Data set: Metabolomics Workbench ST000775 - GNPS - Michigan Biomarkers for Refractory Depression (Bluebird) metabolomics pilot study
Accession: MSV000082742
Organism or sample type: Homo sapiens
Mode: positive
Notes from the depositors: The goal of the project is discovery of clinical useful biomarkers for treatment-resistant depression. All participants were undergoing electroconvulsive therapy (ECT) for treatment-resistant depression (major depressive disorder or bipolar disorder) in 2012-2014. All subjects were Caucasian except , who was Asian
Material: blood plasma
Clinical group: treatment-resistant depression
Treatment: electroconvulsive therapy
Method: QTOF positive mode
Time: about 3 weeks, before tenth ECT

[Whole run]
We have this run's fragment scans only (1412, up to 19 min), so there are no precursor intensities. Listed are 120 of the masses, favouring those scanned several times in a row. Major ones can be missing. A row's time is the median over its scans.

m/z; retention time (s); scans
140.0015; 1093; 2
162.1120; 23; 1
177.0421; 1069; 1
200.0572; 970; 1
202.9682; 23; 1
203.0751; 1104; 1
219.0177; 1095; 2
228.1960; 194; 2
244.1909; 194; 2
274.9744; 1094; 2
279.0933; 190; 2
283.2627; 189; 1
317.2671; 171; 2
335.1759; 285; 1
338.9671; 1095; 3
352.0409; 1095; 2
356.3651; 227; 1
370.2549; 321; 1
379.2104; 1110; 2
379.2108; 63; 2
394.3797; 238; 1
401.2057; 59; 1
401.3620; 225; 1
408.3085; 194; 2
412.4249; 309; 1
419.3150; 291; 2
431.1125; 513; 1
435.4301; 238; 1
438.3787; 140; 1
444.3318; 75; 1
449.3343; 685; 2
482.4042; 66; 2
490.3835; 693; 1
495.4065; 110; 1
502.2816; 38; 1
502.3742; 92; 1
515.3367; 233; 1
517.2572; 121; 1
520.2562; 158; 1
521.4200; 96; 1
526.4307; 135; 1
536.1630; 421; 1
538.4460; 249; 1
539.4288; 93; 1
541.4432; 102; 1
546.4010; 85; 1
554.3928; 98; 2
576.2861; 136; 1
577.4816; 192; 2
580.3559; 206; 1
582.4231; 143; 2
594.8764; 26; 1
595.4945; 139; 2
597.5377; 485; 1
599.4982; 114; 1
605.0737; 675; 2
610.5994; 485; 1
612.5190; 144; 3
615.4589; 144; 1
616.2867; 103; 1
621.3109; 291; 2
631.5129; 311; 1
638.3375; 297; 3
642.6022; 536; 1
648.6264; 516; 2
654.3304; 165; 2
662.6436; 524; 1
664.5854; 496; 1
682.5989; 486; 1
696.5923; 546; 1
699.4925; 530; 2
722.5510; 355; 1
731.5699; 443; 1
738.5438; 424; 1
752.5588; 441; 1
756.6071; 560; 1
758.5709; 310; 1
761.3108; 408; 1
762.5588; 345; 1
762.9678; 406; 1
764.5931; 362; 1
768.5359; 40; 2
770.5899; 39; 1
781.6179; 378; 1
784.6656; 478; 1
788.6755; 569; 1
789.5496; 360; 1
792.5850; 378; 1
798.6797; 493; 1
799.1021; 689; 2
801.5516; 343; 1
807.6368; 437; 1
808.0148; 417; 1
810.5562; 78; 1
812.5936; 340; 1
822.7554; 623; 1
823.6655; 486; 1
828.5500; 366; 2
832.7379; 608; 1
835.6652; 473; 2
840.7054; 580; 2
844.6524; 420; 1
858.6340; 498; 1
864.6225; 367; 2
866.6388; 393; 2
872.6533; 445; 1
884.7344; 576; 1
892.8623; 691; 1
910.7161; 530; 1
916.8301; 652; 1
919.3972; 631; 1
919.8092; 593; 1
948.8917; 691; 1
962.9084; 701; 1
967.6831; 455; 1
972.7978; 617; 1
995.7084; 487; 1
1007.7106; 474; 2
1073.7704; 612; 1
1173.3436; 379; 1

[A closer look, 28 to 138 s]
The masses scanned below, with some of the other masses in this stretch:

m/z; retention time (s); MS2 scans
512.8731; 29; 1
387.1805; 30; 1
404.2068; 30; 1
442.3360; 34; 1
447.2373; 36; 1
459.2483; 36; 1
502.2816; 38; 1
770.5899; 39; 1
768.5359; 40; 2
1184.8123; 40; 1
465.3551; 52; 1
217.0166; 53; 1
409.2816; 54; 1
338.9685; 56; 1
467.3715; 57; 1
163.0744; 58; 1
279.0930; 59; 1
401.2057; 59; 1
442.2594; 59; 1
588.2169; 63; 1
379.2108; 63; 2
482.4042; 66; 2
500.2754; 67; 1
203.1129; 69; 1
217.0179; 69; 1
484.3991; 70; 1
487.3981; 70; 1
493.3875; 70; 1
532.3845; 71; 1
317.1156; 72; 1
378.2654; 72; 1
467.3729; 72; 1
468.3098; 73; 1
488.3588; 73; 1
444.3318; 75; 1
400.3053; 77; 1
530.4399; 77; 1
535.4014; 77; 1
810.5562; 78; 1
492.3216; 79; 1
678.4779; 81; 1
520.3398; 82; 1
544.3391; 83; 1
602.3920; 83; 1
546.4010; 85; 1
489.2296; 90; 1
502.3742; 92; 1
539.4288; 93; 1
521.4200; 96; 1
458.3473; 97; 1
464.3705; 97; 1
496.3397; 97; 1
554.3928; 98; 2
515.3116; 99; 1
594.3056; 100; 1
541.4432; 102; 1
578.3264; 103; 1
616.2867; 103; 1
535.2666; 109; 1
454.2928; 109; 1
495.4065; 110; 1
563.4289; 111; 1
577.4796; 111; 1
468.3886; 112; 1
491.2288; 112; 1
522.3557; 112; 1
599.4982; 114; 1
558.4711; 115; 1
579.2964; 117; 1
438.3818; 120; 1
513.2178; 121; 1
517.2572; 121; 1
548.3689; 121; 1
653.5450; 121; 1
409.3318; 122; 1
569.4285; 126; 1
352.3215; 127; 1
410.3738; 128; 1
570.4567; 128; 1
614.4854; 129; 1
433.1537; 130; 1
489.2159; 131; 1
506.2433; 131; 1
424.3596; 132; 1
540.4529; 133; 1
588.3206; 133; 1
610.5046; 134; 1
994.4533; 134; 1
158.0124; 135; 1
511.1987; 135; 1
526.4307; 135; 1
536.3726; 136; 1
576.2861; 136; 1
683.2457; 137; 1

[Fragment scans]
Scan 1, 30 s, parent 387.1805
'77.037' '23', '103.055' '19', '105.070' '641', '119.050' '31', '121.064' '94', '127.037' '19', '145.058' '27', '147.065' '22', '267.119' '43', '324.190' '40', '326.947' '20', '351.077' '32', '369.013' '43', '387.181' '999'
Fragment formulas: 267.119 C21H15+, 121.064 C8H9O+, 119.050 C8H7O+, 105.070 C8H9+. [M+H]+ of C22H26O6; best candidate, uncertain: Cc1ccc(C2OC3COC(c4ccc(C)cc4)OC3C(C(O)CO)O2)cc1.
Candidates for C22H26O6 [M+H]+, with the chance of each: Cc1ccc(C2OC3COC(c4ccc(C)cc4)OC3C(C(O)CO)O2)cc1: 62% | Cc1ccccc1C1OC2COC(c3ccccc3C)OC2C(C(O)CO)O1: 3% | other: 35%

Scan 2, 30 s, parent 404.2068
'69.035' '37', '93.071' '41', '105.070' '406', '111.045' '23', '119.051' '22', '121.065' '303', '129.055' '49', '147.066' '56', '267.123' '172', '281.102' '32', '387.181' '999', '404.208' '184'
Appears at about the same time as scan 1, and the two masses fit one molecule, C22H26O6, as [M+H]+ there and [M+NH4]+ here. That would make the ion C22H30NO6+.
Candidates for C22H26O6 [M+NH4]+, with the chance of each: Cc1ccc(C2OC3COC(c4ccc(C)cc4)OC3C(C(O)CO)O2)cc1: 47% | Cc1cccc(C2OC3COC(c4cccc(C)c4)OC3C(C(O)CO)O2)c1: 6% | Cc1ccccc1C1OC2COC(c3ccccc3C)OC2C(C(O)CO)O1: 5% | Cc1ccc(C2OCC(C3OC(c4ccc(C)cc4)OC3C(O)CO)O2)cc1: 4% | other: 38%

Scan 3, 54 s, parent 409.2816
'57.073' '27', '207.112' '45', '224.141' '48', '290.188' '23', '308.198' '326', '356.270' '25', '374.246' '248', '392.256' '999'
Neutral losses: NH3 to 392.256, H2O + NH3 to 374.246. Assigned ions: 392.256 C21H34N3O4+, 374.246 C21H32N3O3+, 308.198 C16H26N3O3+, 224.141 C11H18N3O2+. Best ion formula, uncertain: C21H37N4O4+.
Candidates for C21H33N3O4 [M+NH4]+, with the chance of each: CC(C)(C)C(=O)Nc1cc(NC(=O)C(C)(C)C)c(O)c(NC(=O)C(C)(C)C)c1 (in silico): 17% | other: 83%

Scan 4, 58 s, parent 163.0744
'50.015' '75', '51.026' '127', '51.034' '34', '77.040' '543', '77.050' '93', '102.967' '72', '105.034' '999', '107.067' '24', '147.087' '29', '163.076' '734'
Ion formula C10H11O2+; adduct and structure open. May be an in-source fragment.

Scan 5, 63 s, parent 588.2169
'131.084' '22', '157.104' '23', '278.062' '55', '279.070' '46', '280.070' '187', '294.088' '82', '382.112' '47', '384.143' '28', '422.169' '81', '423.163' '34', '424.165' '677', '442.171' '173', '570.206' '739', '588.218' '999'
Neutral losses: H2O to 570.206. Tentative formulas, best first: C24H40NNaO12P+ 0.63; C28H34N3O11+ 0.26; C32H34N3O6S+ 0.10. Top candidate: [M+Na]+ of C24H40NO12P.

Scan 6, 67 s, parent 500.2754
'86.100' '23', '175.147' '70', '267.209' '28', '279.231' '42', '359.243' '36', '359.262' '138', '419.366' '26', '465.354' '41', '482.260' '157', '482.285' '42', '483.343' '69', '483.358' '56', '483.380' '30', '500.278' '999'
Level 3: LPE 20:5 | C25H42NO7P | [M+H]+.

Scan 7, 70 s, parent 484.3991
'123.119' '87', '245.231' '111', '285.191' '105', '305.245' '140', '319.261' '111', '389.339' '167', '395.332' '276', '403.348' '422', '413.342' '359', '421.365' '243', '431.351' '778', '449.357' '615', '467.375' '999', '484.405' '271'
Neutral losses: NH3 to 467.375.

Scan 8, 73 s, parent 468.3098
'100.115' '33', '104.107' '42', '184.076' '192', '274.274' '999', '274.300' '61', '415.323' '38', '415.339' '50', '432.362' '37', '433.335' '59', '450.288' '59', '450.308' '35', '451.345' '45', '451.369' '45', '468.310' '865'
Tentative formulas, best first: C29H42NO4+ 0.32; C22H47NO7P+ 0.08.

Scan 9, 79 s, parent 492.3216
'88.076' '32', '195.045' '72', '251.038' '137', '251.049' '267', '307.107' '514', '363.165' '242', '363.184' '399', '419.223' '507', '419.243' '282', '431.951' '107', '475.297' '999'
Neutral losses: NH3 to 475.297. Best ion formula, uncertain: C28H47NO4P+.

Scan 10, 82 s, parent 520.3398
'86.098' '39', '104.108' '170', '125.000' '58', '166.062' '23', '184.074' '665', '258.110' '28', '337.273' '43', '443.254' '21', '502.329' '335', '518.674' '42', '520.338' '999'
Fragment formulas: 502.329 C26H49NO6P+, 184.074 C5H15NO4P+, 104.108 C5H14NO+. Level 3: LPC 18:2 | C26H50NO7P | [M+H]+.

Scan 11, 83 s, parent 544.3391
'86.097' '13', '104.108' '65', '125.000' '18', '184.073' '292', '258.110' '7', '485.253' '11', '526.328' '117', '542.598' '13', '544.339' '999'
Fragment formulas: 526.328 C28H49NO6P+, 184.073 C5H15NO4P+. Level 3: LPC 20:4 | C28H50NO7P | [M+H]+.

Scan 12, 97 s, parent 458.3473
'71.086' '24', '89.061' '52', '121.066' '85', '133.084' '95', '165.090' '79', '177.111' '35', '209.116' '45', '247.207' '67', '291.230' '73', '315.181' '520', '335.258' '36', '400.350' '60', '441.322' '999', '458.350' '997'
Peaks explained: 441.322 C25H45O6+, 315.181 C16H27O6+, 247.207 C17H27O+, 121.066 C8H9O+. C25H48NO6+; most likely C25H44O6 as [M+NH4]+. No structure assigned. Class: Benzene and substituted derivatives.
Candidates for C25H44O6 [M+NH4]+, with the chance of each: CCCCCCC(C)(C)c1ccc(OCCOCCOCCOCCOCCO)cc1: 50% | CCCCCCCCCc1ccc(OCCOCCOCCOCCOCCO)cc1: 6% | CCC(C)CCC(CC)c1ccc(OCCOCCOCCOCCOCCO)cc1: 4% | CCCCCC(C)(CC)c1ccc(OCCOCCOCCOCCOCCO)cc1: 4% | other: 36%

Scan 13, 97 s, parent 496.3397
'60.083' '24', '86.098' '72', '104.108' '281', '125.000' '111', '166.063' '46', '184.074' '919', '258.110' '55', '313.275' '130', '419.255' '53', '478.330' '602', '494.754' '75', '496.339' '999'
Assigned ions: 478.330 C24H49NO6P+, 184.074 C5H15NO4P+. LPC 16:0, C24H50NO7P, [M+H]+; lysophosphatidylcholine by its class-specific fragments.

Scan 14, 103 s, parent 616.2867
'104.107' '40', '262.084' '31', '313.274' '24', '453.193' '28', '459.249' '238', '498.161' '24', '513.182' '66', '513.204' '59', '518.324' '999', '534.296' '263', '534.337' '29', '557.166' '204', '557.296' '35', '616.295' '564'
No confident match or formula.

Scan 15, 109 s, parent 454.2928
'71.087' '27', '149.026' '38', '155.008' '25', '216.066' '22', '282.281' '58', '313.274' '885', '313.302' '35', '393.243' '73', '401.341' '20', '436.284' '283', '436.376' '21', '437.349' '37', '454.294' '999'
Fragments: 436.284 C21H43NO6P+, 393.243 C19H38O6P+, 313.274 C19H37O3+, 282.281 C18H36NO+. Level 3: LPE 16:0 | C21H44NO7P | [M+H]+. The spectrum gives chain length, not branching or attachment site.

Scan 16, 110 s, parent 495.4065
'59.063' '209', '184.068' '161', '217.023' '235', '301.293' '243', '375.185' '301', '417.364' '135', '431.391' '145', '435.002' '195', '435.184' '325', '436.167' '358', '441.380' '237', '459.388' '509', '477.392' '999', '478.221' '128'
Neutral losses: 2 H2O to 459.388, 3 H2O to 441.380, CH2O2 + H2O to 431.391, C6H6 to 417.364.

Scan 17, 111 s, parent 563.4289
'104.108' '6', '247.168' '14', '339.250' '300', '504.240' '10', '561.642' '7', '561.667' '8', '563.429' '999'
Fragment formulas: 339.250 C18H36NaO4+, 247.168 C14H24NaO2+. Best ion formula, uncertain: C32H60NaO6+.

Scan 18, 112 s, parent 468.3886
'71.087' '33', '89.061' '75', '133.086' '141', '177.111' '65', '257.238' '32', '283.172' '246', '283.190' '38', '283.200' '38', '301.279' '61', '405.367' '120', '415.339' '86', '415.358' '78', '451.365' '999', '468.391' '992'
Neutral losses: NH3 to 451.365. Best ion formula, uncertain: C24H54NO7+. The call may need more than this one scan.

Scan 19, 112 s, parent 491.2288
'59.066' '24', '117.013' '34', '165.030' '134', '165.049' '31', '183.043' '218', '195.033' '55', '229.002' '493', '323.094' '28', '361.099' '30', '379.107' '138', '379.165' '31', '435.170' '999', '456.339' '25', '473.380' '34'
Neutral losses: C4H8 to 435.170. Fragments: 435.170 C19H33O7P2+, 229.002 C5H11O6P2+. Best ion formula, uncertain: C23H41O7P2+.

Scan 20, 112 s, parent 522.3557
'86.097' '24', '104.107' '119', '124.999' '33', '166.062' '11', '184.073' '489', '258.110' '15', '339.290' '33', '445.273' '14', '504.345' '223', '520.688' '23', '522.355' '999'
Fragment formulas: 504.345 C26H51NO6P+, 184.073 C5H15NO4P+, 104.107 C5H14NO+. lysophosphatidylcholine; LPC 18:1; C26H52NO7P; [M+H]+. Double-bond position and branching are not determined.

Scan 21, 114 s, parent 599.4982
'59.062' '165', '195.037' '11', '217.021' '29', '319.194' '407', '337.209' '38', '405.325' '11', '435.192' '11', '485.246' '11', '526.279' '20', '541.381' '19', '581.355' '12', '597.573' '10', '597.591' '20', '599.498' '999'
Best ion formula, uncertain: C34H67N2O6+. Another ion of the same compound would help confirm this.

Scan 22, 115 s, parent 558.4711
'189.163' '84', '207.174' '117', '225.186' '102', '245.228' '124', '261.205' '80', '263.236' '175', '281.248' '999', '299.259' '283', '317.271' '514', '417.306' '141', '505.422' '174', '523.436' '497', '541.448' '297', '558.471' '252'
Peaks explained: 541.448 C32H61O6+, 523.436 C32H59O5+, 317.271 C18H37O4+, 299.259 C18H35O3+, 281.248 C18H33O2+, 263.236 C18H31O+. Best ion formula, uncertain: C32H64NO6+.

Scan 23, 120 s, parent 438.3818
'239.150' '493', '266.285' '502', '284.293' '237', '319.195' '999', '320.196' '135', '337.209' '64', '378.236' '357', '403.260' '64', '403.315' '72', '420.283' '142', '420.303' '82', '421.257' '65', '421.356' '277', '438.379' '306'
Neutral losses: NH3 to 421.356.

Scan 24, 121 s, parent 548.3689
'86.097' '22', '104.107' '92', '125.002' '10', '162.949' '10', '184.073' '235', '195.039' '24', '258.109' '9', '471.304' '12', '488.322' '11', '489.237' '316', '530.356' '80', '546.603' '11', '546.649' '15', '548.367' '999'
Assigned product ions: 184.073 C5H15NO4P+, 104.107 C5H14NO+, 86.097 C5H12N+. Lipid: LPC 20:2 (C28H54NO7P, [M+H]+). The chain is known only by its carbons and double bonds.

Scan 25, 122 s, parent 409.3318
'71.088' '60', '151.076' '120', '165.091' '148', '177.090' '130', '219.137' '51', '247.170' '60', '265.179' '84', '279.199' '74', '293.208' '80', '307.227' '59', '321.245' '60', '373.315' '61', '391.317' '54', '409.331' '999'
Fragments: 321.245 C20H33O3+, 307.227 C19H31O3+, 265.179 C16H25O3+, 219.137 C14H19O2+, 165.091 C10H13O2+, 151.076 C9H11O2+. Best ion formula, uncertain: C25H45O4+.

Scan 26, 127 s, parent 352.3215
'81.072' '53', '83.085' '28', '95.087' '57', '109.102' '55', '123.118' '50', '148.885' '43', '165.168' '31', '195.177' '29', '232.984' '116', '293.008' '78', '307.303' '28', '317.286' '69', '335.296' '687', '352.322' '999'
Ion formula C22H42NO2+; adduct and structure open.

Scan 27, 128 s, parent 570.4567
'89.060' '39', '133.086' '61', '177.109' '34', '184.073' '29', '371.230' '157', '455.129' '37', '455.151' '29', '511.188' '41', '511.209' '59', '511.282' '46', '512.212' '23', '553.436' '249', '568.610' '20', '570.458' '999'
Assigned ions: 553.436 C29H61O9+, 371.230 C16H35O9+, 133.086 C6H13O3+, 89.060 C4H9O2+. C29H64NO9+; most likely C29H60O9 as [M+NH4]+. No structure assigned. Class: Organooxygen compounds.
Candidates for C29H60O9 [M+NH4]+, with the chance of each: CCCCCCCCCCCCCOCCOCCOCCOCCOCCOCCOCCOCCO: 38% | CC(C)CCCCCCCCCCOCCOCCOCCOCCOCCOCCOCCOCCO: 6% | CCC(C)CCCCCCCCCOCCOCCOCCOCCOCCOCCOCCOCCO (in silico): 3% | other: 53%

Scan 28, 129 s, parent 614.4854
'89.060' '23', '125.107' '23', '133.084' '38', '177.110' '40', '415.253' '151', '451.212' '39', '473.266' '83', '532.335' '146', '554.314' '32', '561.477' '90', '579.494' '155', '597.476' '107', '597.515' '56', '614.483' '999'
Ion formula C31H68NO10+; adduct and structure open. This scan alone may not settle the call.

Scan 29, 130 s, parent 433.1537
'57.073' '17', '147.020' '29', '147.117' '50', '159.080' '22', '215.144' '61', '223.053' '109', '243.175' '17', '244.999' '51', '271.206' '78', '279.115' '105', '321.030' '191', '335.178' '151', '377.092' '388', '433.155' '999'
Neutral losses: C4H8 to 377.092, H3PO4 to 335.178. Low-mass fragments fit 147.117 C11H15+. Tentative formulas, best first: C24H27NaO4P+ 0.08.

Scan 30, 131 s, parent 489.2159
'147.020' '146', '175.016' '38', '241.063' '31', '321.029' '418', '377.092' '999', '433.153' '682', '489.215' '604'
Neutral losses: C4H8 to 433.153. Best ion formula, uncertain: C23H39O7P2+. Another ion of the same compound would help confirm this.

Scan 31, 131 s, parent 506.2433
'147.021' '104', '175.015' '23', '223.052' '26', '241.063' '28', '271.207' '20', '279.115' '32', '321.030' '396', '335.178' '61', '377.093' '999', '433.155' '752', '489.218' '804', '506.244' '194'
Neutral losses: NH3 to 489.218. C23H42NO7P2+; most likely C23H38O7P2 as [M+NH4]+. No structure assigned.
Candidates for C23H38O7P2 [M+NH4]+, with the chance of each: CC(C)(C)c1cc(C(C)(C)C)c(OP2OCC3(CO2)COP(=O)(O)OC3)c(C(C)(C)C)c1 (in silico): 18% | other: 82%

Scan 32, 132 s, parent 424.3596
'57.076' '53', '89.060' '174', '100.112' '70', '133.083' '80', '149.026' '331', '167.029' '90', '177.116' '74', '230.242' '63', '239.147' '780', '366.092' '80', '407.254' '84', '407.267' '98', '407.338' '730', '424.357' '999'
Low-mass fragments fit 100.112 C6H14N+, 89.060 C4H9O2+.

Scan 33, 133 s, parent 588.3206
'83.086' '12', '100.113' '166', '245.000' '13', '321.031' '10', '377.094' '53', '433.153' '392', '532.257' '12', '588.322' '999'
Low-mass fragments fit 100.113 C6H14N+. Tentative formulas, best first: C29H52NO7P2+ 0.10.

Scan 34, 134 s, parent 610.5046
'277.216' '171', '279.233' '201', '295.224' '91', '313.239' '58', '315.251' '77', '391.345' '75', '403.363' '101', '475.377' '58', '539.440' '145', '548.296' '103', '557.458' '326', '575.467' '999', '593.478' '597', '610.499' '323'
Fragment formulas: 593.478 C36H65O6+, 575.467 C36H63O5+, 557.458 C36H61O4+. C36H68NO6+; most likely C36H64O6 as [M+NH4]+. No structure assigned.

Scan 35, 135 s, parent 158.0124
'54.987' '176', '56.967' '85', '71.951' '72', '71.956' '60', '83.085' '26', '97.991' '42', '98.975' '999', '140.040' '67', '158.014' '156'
Likely inorganic or metal-containing ion.

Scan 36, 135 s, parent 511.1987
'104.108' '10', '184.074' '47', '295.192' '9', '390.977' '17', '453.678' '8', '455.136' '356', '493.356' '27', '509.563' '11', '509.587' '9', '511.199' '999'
Appears at about the same time as scan 31, and together they fit one molecule, C23H38O7P2, as [M+NH4]+ there and [M+Na]+ here. The ion is then C23H38NaO7P2+.

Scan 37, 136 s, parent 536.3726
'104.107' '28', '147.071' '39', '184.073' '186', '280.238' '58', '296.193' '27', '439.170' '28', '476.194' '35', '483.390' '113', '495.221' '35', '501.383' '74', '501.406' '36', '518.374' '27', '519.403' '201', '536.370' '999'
Assigned ions: 184.073 C5H15NO4P+, 104.107 C5H14NO+. [M+H]+ of LPC 19:1, C27H54NO7P (rule-based lipid annotation).

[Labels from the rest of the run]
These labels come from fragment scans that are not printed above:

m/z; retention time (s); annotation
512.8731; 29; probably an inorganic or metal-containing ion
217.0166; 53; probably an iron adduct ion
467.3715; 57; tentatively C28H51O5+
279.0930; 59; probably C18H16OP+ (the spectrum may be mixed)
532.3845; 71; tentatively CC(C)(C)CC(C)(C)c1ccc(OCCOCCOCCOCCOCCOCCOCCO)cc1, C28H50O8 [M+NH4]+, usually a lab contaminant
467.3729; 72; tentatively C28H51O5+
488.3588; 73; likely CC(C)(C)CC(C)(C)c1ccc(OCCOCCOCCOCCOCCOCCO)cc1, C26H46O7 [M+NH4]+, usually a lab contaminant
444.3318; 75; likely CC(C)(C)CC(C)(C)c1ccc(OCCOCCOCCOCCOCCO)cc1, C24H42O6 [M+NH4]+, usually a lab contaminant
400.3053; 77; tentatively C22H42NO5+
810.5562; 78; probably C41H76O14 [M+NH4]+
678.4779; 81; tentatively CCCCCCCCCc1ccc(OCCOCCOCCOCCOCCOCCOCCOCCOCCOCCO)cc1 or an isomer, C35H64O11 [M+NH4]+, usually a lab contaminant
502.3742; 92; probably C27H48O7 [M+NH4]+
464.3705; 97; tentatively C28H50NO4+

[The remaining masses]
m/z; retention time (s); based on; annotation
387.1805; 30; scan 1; tentatively Cc1ccc(C2OC3COC(c4ccc(C)cc4)OC3C(C(O)CO)O2)cc1, C22H26O6 [M+H]+
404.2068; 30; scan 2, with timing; probably [M+NH4]+ of the molecule that gives 387.1805 (C22H26O6)
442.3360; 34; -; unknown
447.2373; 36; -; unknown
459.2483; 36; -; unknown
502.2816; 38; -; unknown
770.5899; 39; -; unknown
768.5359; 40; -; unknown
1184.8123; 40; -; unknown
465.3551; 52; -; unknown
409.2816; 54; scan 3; tentatively C21H37N4O4+
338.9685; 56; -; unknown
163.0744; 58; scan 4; C10H11O2+
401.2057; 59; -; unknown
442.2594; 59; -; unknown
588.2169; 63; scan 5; unknown
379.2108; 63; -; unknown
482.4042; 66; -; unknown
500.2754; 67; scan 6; LPE 20:5, C25H42NO7P [M+H]+
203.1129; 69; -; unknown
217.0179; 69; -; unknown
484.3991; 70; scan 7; unknown
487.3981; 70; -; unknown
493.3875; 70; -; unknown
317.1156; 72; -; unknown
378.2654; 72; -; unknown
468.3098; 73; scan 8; unknown
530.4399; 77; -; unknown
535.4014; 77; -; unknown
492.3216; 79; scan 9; tentatively C28H47NO4P+
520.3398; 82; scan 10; LPC 18:2, C26H50NO7P [M+H]+
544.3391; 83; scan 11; LPC 20:4, C28H50NO7P [M+H]+
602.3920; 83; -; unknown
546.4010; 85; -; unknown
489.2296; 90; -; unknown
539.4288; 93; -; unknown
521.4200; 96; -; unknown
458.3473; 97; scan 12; probably C25H44O6 [M+NH4]+
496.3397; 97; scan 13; LPC 16:0, C24H50NO7P [M+H]+
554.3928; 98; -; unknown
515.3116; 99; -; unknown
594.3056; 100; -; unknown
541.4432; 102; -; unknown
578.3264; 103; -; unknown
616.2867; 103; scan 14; unknown
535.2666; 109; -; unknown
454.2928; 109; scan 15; LPE 16:0, C21H44NO7P [M+H]+
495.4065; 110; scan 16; unknown
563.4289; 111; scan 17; tentatively C32H60NaO6+
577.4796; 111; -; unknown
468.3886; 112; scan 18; tentatively C24H54NO7+
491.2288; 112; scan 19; tentatively C23H41O7P2+
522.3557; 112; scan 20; LPC 18:1, C26H52NO7P [M+H]+
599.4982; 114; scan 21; tentatively C34H67N2O6+
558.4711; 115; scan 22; tentatively C32H64NO6+
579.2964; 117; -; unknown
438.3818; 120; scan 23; unknown
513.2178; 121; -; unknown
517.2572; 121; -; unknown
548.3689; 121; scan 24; LPC 20:2, C28H54NO7P [M+H]+
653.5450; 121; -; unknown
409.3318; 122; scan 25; tentatively C25H45O4+
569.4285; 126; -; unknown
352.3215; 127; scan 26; C22H42NO2+
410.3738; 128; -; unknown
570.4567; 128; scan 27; probably C29H60O9 [M+NH4]+, in a PEG-type series, so probably a contaminant
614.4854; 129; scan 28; probably C31H68NO10+, in a PEG-type series, so probably a contaminant
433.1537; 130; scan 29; unknown
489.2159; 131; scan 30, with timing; probably [M+H]+ of the molecule that gives 506.2433 (C23H38O7P2)
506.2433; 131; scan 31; probably C23H38O7P2 [M+NH4]+
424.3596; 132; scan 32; unknown
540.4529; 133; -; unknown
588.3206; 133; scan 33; unknown
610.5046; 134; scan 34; probably C36H64O6 [M+NH4]+
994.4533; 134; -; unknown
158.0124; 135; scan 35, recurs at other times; probably an inorganic or metal-containing ion (perhaps background, or a peak's tail)
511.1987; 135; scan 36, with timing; probably [M+Na]+ of the molecule that gives 506.2433 (C23H38O7P2)
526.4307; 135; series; probably an ethoxylated polymer, one of a series 44.026 Da apart in neutral mass
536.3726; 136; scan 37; LPC 19:1, C27H54NO7P [M+H]+
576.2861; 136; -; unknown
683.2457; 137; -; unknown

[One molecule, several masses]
- At 30 s, 2 masses probably come from one molecule, tentatively Cc1ccc(C2OC3COC(c4ccc(C)cc4)OC3C(C(O)CO)O2)cc1 (C22H26O6): 387.1805 [M+H]+ and 404.2068 [M+NH4]+.
- At 131 s, 3 masses probably come from one molecule, C23H38O7P2: 506.2433 [M+NH4]+, 489.2159 [M+H]+ and 511.1987 [M+Na]+.